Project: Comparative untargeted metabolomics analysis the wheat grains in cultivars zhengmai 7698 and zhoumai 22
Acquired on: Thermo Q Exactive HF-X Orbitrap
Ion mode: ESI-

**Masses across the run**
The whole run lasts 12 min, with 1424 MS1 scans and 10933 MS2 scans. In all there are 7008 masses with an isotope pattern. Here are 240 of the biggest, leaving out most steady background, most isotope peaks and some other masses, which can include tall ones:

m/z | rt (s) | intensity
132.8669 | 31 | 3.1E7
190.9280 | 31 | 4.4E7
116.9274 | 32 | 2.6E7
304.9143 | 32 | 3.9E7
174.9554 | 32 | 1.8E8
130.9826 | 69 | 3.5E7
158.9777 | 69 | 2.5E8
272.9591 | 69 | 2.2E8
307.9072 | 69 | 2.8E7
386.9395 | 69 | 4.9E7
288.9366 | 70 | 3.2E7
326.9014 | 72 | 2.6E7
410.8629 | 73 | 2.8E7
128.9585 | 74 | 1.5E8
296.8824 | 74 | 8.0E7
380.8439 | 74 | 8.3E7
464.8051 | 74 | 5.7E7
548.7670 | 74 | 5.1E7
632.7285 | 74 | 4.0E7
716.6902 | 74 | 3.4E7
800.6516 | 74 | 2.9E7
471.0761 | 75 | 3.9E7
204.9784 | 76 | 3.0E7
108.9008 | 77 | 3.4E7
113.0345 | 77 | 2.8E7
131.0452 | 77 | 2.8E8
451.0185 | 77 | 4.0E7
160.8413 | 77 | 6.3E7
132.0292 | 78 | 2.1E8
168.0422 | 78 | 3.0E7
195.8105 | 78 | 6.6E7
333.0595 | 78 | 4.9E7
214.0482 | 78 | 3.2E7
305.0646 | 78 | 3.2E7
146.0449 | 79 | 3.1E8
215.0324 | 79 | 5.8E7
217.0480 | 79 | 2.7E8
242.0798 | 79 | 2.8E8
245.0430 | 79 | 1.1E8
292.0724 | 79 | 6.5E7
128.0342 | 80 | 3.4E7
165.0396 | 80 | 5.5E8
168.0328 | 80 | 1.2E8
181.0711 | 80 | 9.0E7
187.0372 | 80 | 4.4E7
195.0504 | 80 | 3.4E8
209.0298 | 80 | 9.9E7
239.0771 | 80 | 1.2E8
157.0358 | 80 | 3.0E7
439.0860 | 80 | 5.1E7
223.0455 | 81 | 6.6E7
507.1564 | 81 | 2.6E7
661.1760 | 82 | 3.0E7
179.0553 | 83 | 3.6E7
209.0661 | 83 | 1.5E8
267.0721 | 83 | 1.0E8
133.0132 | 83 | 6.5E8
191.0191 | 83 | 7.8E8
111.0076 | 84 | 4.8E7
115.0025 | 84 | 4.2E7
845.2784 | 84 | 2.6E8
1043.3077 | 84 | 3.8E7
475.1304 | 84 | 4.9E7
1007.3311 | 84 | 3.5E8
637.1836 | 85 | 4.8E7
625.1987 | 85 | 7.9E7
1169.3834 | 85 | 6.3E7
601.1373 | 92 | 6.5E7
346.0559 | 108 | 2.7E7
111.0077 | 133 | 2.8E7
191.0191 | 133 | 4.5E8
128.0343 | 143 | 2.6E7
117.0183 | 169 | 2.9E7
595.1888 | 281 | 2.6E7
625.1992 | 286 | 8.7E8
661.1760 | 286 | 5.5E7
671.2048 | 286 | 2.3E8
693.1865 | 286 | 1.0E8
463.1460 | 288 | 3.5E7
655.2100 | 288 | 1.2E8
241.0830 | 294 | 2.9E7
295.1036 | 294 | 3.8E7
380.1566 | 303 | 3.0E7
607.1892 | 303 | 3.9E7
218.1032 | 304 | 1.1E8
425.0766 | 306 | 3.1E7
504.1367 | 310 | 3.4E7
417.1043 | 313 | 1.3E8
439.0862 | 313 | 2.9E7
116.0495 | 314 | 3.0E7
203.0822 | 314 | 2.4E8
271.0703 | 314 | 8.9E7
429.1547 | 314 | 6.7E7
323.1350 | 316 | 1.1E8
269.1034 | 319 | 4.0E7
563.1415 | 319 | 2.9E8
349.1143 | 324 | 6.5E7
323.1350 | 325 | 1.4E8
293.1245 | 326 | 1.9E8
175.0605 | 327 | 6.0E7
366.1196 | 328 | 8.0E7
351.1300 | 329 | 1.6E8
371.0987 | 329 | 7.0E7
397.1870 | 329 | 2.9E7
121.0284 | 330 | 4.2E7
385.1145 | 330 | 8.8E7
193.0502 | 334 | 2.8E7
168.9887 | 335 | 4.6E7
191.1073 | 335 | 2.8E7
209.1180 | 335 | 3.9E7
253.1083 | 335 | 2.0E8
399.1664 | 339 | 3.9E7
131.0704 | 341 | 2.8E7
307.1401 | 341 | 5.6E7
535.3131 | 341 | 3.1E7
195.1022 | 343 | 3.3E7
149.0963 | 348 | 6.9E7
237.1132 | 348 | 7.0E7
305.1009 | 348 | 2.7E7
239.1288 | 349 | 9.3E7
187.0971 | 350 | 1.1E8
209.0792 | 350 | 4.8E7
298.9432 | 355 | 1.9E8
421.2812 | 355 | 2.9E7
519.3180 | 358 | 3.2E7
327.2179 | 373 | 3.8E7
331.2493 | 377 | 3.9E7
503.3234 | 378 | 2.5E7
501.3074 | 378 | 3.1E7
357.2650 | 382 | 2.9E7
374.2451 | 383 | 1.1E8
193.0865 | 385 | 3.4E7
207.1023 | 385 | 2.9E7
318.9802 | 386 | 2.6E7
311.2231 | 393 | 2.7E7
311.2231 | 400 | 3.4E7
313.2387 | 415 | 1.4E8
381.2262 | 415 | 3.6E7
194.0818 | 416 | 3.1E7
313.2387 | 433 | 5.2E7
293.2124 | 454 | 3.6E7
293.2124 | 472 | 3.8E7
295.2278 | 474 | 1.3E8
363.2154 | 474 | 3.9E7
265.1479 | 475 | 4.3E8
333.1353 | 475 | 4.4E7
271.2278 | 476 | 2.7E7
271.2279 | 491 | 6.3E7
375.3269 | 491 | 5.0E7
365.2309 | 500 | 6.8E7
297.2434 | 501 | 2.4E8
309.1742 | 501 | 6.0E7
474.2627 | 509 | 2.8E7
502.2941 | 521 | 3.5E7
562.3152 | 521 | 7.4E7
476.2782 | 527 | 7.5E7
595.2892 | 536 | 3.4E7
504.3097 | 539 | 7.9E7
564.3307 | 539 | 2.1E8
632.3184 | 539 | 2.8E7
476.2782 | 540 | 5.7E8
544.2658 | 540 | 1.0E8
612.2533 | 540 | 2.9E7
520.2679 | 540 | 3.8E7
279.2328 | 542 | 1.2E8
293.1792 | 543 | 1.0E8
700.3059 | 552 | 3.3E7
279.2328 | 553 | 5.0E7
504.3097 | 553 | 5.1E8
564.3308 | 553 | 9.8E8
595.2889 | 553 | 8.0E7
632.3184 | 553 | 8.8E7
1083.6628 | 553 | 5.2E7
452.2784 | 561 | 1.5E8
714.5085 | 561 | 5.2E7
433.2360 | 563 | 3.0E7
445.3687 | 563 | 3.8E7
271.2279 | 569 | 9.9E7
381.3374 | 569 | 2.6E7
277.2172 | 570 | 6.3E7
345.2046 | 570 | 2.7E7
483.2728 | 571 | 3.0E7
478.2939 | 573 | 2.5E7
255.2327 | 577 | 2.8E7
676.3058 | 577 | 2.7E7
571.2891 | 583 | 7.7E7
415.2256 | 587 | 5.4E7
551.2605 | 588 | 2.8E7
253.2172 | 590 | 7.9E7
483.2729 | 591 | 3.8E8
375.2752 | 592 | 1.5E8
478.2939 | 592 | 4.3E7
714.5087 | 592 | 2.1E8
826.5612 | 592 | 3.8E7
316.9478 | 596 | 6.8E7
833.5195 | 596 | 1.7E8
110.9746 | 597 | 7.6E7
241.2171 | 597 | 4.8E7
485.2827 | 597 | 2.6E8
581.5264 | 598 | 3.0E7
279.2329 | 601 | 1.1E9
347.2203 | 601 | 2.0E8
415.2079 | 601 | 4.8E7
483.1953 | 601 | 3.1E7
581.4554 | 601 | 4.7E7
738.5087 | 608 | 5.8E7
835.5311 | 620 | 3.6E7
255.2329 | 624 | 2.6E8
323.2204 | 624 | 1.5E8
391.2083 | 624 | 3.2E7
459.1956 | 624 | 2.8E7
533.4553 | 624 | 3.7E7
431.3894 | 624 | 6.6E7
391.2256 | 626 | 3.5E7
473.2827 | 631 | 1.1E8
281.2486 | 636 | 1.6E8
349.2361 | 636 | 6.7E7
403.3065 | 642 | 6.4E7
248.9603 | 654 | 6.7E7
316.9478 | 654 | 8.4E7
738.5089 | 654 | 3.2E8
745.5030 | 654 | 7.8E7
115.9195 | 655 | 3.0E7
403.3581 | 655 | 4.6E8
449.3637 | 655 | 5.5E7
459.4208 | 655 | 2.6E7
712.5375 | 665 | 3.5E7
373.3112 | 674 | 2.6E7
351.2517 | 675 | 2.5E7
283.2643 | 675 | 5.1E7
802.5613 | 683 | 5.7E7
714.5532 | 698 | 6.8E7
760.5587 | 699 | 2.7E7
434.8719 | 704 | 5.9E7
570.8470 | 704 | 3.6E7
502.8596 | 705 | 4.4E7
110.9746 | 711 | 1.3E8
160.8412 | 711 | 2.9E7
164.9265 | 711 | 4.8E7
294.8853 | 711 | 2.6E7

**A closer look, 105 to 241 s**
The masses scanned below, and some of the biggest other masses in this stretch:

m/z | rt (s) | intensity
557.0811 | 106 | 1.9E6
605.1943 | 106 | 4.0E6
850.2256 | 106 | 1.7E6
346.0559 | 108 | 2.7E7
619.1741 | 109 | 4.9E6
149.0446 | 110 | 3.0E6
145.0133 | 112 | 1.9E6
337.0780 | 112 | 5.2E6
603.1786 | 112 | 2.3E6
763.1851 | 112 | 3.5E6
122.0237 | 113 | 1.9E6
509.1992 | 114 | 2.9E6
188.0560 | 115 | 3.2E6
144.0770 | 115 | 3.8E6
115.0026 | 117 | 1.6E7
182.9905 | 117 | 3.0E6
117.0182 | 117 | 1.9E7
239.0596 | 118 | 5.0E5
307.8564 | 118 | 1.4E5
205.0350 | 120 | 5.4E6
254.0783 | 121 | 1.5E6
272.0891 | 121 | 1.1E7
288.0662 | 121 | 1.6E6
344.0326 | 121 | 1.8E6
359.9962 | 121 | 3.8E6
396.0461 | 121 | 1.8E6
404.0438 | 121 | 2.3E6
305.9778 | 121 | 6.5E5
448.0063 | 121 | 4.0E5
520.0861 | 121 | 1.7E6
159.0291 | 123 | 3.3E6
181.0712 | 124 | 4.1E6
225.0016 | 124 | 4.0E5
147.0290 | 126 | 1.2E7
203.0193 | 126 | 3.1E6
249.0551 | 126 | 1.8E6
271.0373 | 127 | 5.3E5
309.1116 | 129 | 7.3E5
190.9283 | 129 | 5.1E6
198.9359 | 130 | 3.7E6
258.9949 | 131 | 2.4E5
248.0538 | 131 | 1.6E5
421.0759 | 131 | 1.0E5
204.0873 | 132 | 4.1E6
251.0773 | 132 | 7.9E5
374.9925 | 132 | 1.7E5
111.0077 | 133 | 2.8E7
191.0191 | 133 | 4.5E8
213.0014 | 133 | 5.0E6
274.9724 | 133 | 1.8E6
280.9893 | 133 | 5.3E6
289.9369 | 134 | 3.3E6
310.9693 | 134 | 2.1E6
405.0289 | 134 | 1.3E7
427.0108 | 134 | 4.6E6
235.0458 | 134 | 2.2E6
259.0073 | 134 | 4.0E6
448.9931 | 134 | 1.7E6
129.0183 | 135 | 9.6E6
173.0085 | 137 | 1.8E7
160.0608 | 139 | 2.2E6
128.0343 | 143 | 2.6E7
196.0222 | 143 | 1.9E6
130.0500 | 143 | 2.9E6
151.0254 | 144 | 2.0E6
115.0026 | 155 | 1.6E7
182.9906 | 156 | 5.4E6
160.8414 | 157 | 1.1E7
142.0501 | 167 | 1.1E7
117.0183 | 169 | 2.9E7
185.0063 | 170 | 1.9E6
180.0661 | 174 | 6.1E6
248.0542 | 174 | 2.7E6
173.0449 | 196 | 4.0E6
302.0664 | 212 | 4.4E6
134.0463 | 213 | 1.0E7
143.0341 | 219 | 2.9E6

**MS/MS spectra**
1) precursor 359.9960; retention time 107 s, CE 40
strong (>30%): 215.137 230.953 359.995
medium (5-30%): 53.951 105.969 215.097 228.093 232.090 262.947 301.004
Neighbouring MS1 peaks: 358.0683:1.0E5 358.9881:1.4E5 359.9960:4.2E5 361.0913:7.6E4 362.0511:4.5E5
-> Reads as inorganic or metal-containing ion. A better scan would help confirm this. (p = 0.78)

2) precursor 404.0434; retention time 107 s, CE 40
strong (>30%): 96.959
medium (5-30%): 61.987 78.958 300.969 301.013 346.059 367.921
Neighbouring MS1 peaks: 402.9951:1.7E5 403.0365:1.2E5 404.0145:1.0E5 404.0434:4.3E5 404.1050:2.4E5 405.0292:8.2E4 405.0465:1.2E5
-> Reads as inorganic or metal-containing ion. (p = 0.80)

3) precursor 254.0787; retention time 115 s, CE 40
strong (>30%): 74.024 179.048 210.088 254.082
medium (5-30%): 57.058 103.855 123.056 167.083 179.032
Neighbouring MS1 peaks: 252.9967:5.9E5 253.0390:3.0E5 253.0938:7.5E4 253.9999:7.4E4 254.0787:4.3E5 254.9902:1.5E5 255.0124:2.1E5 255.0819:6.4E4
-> Neutral losses: CO2 to 210.088. No confident formula. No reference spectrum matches.

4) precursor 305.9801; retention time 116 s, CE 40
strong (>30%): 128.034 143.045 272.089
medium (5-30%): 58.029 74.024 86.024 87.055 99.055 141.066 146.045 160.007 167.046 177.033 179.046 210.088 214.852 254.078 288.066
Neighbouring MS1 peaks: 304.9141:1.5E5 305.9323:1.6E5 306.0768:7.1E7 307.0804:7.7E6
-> No confident formula. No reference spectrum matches. The spectrum may be mixed.

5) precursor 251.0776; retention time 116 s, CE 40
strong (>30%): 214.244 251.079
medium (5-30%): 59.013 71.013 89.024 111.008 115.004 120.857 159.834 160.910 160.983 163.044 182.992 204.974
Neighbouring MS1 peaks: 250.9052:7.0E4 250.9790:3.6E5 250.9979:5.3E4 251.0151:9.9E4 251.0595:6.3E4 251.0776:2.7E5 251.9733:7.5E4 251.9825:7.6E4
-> Ion formula probably C9H15O8-. A better scan would help confirm this. The spectrum may be mixed.

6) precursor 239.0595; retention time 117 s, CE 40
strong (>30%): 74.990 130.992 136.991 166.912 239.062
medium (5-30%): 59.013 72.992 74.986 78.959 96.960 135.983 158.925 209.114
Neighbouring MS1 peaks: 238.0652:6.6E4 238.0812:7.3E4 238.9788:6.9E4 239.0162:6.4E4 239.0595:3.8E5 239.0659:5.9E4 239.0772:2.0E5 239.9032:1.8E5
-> No confident formula. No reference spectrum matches. The spectrum may be mixed.

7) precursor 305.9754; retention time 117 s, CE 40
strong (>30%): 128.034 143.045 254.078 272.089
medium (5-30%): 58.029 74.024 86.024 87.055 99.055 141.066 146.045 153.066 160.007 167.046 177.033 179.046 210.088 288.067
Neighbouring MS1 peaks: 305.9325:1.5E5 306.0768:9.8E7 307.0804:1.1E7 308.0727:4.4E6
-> No confident formula. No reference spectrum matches. The spectrum may be mixed.

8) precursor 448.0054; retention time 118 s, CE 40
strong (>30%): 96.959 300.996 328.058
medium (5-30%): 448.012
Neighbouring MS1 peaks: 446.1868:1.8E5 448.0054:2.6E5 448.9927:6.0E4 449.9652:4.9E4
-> Reads as inorganic or metal-containing ion. A better scan would help confirm this. (p = 0.78)

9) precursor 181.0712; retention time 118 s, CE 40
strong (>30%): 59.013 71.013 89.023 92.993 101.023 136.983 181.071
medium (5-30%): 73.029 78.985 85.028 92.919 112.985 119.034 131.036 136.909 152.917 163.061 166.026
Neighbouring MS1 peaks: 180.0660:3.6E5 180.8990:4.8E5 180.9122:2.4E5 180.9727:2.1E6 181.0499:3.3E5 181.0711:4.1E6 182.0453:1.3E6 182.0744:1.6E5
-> The ion is C6H13O6-. (p = 0.96).
Peak assignments: 181.071: precursor; 163.061: C6H11O5-; 119.034: C4H7O4-; 101.023: C4H5O3-; 89.023: C3H5O3-; 85.028: C4H5O2-; 73.029: C3H5O2-; 71.013: C3H3O2-; 59.013: C2H3O2-

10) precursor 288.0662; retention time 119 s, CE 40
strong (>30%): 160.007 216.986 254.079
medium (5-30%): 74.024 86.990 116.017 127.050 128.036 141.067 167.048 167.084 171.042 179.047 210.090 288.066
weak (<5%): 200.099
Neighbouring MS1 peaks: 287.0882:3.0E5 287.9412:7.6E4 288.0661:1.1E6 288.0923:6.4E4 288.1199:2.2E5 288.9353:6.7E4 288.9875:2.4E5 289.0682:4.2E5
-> No confident formula. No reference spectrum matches.

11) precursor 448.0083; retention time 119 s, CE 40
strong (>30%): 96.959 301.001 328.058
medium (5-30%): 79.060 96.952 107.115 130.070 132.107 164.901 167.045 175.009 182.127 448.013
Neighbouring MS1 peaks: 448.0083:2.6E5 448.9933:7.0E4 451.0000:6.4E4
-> Reads as inorganic or metal-containing ion. A better scan would help confirm this. (p = 0.78)

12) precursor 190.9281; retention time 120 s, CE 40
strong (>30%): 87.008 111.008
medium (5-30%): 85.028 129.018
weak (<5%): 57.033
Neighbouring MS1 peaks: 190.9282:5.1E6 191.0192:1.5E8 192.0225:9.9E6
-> No confident formula. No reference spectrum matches. The spectrum may be mixed.

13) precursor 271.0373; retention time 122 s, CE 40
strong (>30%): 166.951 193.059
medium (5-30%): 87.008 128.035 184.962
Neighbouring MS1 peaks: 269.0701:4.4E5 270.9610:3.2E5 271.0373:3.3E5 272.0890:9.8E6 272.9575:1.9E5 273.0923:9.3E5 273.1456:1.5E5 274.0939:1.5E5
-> Ion C8H12N2NaO5S-, likely [M+Na-2H]- of C8H14N2O5S; structure open. (p = 0.93). Likely class: Carboxylic acids and derivatives. Another ion of the same compound would help confirm this.
Peak assignments: 193.059: C7H10N2NaO3-; 128.035: C5H6NO3-; 87.008: C3H3O3-

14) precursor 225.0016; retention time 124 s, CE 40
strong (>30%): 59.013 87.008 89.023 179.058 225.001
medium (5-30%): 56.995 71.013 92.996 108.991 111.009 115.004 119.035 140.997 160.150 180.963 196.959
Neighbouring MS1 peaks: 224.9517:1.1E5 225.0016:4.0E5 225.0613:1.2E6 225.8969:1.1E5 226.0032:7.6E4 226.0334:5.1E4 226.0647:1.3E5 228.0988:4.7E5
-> The ion is C7H6NaO7-. Another ion of the same compound would help confirm this. (p = 0.98).
Peak assignments: 225.001: precursor; 115.004: C4H3O4-; 111.009: C5H3O3-; 108.991: C3H2NaO3-; 92.996: C3H2NaO2-; 89.023: C3H5O3-; 87.008: C3H3O3-; 71.013: C3H3O2-; 59.013: C2H3O2-; 56.995: H2NaO2-

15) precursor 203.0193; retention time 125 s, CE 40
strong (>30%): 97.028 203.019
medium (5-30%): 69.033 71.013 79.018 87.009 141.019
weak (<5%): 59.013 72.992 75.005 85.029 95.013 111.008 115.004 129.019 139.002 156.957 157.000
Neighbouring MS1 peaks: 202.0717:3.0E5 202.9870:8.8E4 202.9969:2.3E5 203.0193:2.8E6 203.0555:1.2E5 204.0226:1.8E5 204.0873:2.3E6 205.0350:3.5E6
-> The ion is C7H7O7-. (p = 1.00).
Peak assignments: 203.019: precursor; 141.019: C6H5O4-; 129.019: C5H5O4-; 115.004: C4H3O4-; 111.008: C5H3O3-; 97.028: C5H5O2-; 95.013: C5H3O2-; 87.009: C3H3O3-; 85.029: C4H5O2-; 79.018: C5H3O-; 72.992: C2HO3-; 71.013: C3H3O2-; 69.033: C4H5O-; 59.013: C2H3O2-

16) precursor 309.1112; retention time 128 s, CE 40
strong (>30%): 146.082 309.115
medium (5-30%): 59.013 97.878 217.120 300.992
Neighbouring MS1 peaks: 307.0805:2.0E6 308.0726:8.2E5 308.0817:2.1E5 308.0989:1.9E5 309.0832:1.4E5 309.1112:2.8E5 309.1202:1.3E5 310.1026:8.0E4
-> No confident formula. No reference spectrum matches. The spectrum may be mixed.

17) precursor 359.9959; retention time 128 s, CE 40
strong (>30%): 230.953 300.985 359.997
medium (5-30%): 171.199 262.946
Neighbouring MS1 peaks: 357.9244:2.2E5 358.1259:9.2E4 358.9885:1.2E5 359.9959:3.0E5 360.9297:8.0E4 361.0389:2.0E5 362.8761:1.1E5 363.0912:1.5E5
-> Reads as inorganic or metal-containing ion. (p = 0.80)

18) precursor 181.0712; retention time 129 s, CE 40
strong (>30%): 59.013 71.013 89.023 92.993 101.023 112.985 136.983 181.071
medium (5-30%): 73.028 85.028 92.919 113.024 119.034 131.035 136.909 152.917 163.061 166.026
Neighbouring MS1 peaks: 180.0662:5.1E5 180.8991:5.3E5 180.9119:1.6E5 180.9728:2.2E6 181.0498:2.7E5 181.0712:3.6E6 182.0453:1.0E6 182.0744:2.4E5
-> The ion is C6H13O6-.

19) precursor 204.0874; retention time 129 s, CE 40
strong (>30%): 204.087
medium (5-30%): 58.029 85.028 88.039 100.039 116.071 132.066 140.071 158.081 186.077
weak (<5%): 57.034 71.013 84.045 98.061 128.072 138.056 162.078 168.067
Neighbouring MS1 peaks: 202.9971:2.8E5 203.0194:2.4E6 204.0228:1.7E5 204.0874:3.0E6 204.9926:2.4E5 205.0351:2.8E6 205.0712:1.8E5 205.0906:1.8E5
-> Ion formula probably C8H14NO5-. (p = 0.81).
Peak assignments: 204.087: precursor; 186.077: C8H12NO4-; 158.081: C7H12NO3-; 140.071: C7H10NO2-; 138.056: C7H8NO2-; 132.066: C5H10NO3-; 128.072: C6H10NO2-; 116.071: C5H10NO2-; 100.039: C4H6NO2-; 98.061: C5H8NO-; 88.039: C3H6NO2-; 85.028: C4H5O2-; 84.045: C4H6NO-; 71.013: C3H3O2-; 58.029: C2H4NO-; 57.034: C3H5O-

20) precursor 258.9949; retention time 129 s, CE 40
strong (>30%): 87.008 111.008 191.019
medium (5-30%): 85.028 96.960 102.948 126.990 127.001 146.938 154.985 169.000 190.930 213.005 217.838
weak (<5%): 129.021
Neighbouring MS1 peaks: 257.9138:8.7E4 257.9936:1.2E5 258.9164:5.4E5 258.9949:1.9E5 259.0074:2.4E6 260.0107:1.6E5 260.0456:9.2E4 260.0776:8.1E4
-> No confident formula. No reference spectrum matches. The spectrum may be mixed.

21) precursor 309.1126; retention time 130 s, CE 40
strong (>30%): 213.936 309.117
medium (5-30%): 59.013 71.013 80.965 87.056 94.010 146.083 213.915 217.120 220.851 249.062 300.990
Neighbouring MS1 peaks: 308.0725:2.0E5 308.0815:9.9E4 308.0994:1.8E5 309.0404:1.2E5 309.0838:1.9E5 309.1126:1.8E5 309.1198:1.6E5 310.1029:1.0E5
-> No confident formula. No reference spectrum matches. The spectrum may be mixed.

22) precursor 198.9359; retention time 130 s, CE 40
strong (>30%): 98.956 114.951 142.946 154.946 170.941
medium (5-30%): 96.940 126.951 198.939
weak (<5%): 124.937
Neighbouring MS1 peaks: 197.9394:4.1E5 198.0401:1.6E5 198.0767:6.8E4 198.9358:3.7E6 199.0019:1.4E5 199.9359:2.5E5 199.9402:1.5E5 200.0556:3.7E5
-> Reads as inorganic or metal-containing ion. (p = 0.80)

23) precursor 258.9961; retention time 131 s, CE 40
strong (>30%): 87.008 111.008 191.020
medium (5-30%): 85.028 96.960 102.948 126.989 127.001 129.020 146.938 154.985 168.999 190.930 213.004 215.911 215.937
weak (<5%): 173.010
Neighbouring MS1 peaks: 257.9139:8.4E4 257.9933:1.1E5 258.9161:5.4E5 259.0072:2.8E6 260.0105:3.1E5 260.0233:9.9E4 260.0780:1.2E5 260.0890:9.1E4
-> Candidate ion formulas, none certain: C7H7N4O3S2- 0.41. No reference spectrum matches. The spectrum may be mixed.

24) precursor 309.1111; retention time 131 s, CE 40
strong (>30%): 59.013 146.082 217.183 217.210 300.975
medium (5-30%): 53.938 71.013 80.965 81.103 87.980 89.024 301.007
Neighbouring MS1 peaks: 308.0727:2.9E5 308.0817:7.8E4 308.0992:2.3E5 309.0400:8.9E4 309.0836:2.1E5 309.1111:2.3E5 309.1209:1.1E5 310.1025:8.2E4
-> No confident formula. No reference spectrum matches. The spectrum may be mixed.

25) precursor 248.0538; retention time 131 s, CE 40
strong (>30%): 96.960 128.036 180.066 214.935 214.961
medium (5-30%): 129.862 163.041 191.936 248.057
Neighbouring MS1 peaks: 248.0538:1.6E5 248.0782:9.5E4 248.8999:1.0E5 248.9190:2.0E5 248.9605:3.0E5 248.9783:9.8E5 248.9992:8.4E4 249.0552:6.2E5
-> Reads as inorganic or metal-containing ion. (p = 0.65)

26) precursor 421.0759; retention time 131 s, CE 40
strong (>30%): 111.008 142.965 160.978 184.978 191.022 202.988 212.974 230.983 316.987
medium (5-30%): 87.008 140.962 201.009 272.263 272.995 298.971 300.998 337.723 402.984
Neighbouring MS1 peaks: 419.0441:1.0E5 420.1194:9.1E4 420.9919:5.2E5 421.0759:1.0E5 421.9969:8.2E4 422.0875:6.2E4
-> No confident formula. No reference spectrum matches. The spectrum may be mixed.

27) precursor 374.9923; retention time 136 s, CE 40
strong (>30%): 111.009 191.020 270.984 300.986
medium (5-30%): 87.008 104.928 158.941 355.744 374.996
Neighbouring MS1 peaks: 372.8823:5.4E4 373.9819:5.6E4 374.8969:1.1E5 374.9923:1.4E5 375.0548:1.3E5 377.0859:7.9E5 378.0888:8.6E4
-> No confident formula. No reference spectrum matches. The spectrum may be mixed.

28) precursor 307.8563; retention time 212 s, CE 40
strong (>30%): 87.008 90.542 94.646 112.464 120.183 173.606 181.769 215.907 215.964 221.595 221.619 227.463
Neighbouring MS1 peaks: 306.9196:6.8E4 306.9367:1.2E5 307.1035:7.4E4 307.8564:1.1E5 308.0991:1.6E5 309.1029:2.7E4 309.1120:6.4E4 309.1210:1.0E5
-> Ion formula probably C7H4Br2NO3-. Much of the strong signal is not assigned to this ion. The spectrum may be mixed.

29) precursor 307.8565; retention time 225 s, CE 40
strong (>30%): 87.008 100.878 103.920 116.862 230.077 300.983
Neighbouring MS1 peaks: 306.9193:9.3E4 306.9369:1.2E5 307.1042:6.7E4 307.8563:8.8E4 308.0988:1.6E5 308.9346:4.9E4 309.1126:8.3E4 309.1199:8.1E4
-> Ion formula probably C7H4Br2NO3-. A better scan would help confirm this. Much of the strong signal is not assigned to this ion. The spectrum may be mixed.

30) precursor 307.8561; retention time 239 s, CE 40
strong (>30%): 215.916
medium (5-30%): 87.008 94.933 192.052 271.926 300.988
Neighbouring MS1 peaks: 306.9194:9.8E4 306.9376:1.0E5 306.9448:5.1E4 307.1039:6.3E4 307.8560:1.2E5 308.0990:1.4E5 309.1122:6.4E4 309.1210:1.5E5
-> Ion formula probably C7H4Br2NO3-. A better scan would help confirm this. Much of the strong signal is not assigned to this ion. The spectrum may be mixed.

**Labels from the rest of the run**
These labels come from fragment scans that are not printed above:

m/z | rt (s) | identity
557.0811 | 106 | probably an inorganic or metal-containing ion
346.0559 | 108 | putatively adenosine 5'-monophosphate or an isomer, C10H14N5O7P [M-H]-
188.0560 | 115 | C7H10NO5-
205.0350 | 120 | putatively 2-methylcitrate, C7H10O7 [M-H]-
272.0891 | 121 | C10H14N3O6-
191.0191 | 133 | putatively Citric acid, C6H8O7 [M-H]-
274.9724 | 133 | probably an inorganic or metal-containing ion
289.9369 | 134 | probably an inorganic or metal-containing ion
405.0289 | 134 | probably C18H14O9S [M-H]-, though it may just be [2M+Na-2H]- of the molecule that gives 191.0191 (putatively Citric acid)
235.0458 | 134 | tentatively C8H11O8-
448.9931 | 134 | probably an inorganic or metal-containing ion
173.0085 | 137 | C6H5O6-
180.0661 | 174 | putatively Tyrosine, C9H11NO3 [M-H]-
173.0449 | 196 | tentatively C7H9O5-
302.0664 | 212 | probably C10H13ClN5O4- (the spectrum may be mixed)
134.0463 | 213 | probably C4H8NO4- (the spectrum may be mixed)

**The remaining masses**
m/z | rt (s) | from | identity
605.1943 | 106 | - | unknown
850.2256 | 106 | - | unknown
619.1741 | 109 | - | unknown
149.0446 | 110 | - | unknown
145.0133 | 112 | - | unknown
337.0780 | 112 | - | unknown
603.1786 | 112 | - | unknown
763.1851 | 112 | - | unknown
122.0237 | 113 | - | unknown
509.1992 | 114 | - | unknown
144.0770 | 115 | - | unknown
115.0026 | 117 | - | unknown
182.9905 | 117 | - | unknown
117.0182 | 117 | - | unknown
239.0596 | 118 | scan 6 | unknown
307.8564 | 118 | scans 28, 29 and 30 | tentatively C7H4Br2NO3- (the spectrum may be mixed)
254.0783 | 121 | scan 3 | unknown
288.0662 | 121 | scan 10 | unknown
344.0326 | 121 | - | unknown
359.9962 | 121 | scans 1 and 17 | probably an inorganic or metal-containing ion
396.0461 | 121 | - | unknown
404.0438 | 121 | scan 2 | probably an inorganic or metal-containing ion
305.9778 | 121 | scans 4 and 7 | unknown
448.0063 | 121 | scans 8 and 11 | probably an inorganic or metal-containing ion
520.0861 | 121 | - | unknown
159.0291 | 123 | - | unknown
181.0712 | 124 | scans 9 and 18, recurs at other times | C6H13O6- (perhaps background, or a peak's tail)
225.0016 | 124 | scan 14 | probably C7H6NaO7-
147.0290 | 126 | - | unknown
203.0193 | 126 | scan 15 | C7H7O7-
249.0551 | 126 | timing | probably [M-H]- of the molecule that gives 271.0373 (C8H14N2O5S)
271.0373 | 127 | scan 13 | probably C8H14N2O5S [M+Na-2H]-
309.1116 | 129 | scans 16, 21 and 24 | unknown
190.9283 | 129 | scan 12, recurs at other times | unknown (perhaps background, or a peak's tail)
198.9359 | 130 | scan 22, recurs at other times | probably an inorganic or metal-containing ion (perhaps background, or a peak's tail)
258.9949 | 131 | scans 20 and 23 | unknown
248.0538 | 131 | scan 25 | probably an inorganic or metal-containing ion
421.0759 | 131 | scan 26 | unknown
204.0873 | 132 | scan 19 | tentatively C8H14NO5-
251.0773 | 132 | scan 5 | tentatively C9H15O8- (the spectrum may be mixed)
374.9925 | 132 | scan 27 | unknown
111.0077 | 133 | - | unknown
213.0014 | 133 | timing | probably [M+Na-2H]- of the molecule that gives 191.0191 (putatively Citric acid)
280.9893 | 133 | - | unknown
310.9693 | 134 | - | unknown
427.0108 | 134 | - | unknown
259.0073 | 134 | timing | probably [M-H+HCOONa]- of the molecule that gives 191.0191 (putatively Citric acid)
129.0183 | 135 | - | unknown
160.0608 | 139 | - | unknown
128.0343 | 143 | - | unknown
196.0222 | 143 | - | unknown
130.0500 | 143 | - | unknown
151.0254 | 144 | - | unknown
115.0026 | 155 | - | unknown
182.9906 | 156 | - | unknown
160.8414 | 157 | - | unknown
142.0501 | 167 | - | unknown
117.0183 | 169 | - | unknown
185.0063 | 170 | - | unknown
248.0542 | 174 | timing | probably [M-H+HCOONa]- of the molecule that gives 180.0661 (putatively Tyrosine)
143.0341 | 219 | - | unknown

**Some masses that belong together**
- At 127 s, 2 masses probably come from one molecule, C8H14N2O5S: 271.0373 [M+Na-2H]- and 249.0551 [M-H]-.
- At 133 s, 3 masses probably come from one molecule, putatively Citric acid (C6H8O7): 191.0191 [M-H]-, 213.0014 [M+Na-2H]- and 259.0073 [M-H+HCOONa]-.
- At 174 s, 2 masses probably come from one molecule, putatively Tyrosine (C9H11NO3): 180.0661 [M-H]- and 248.0542 [M-H+HCOONa]-.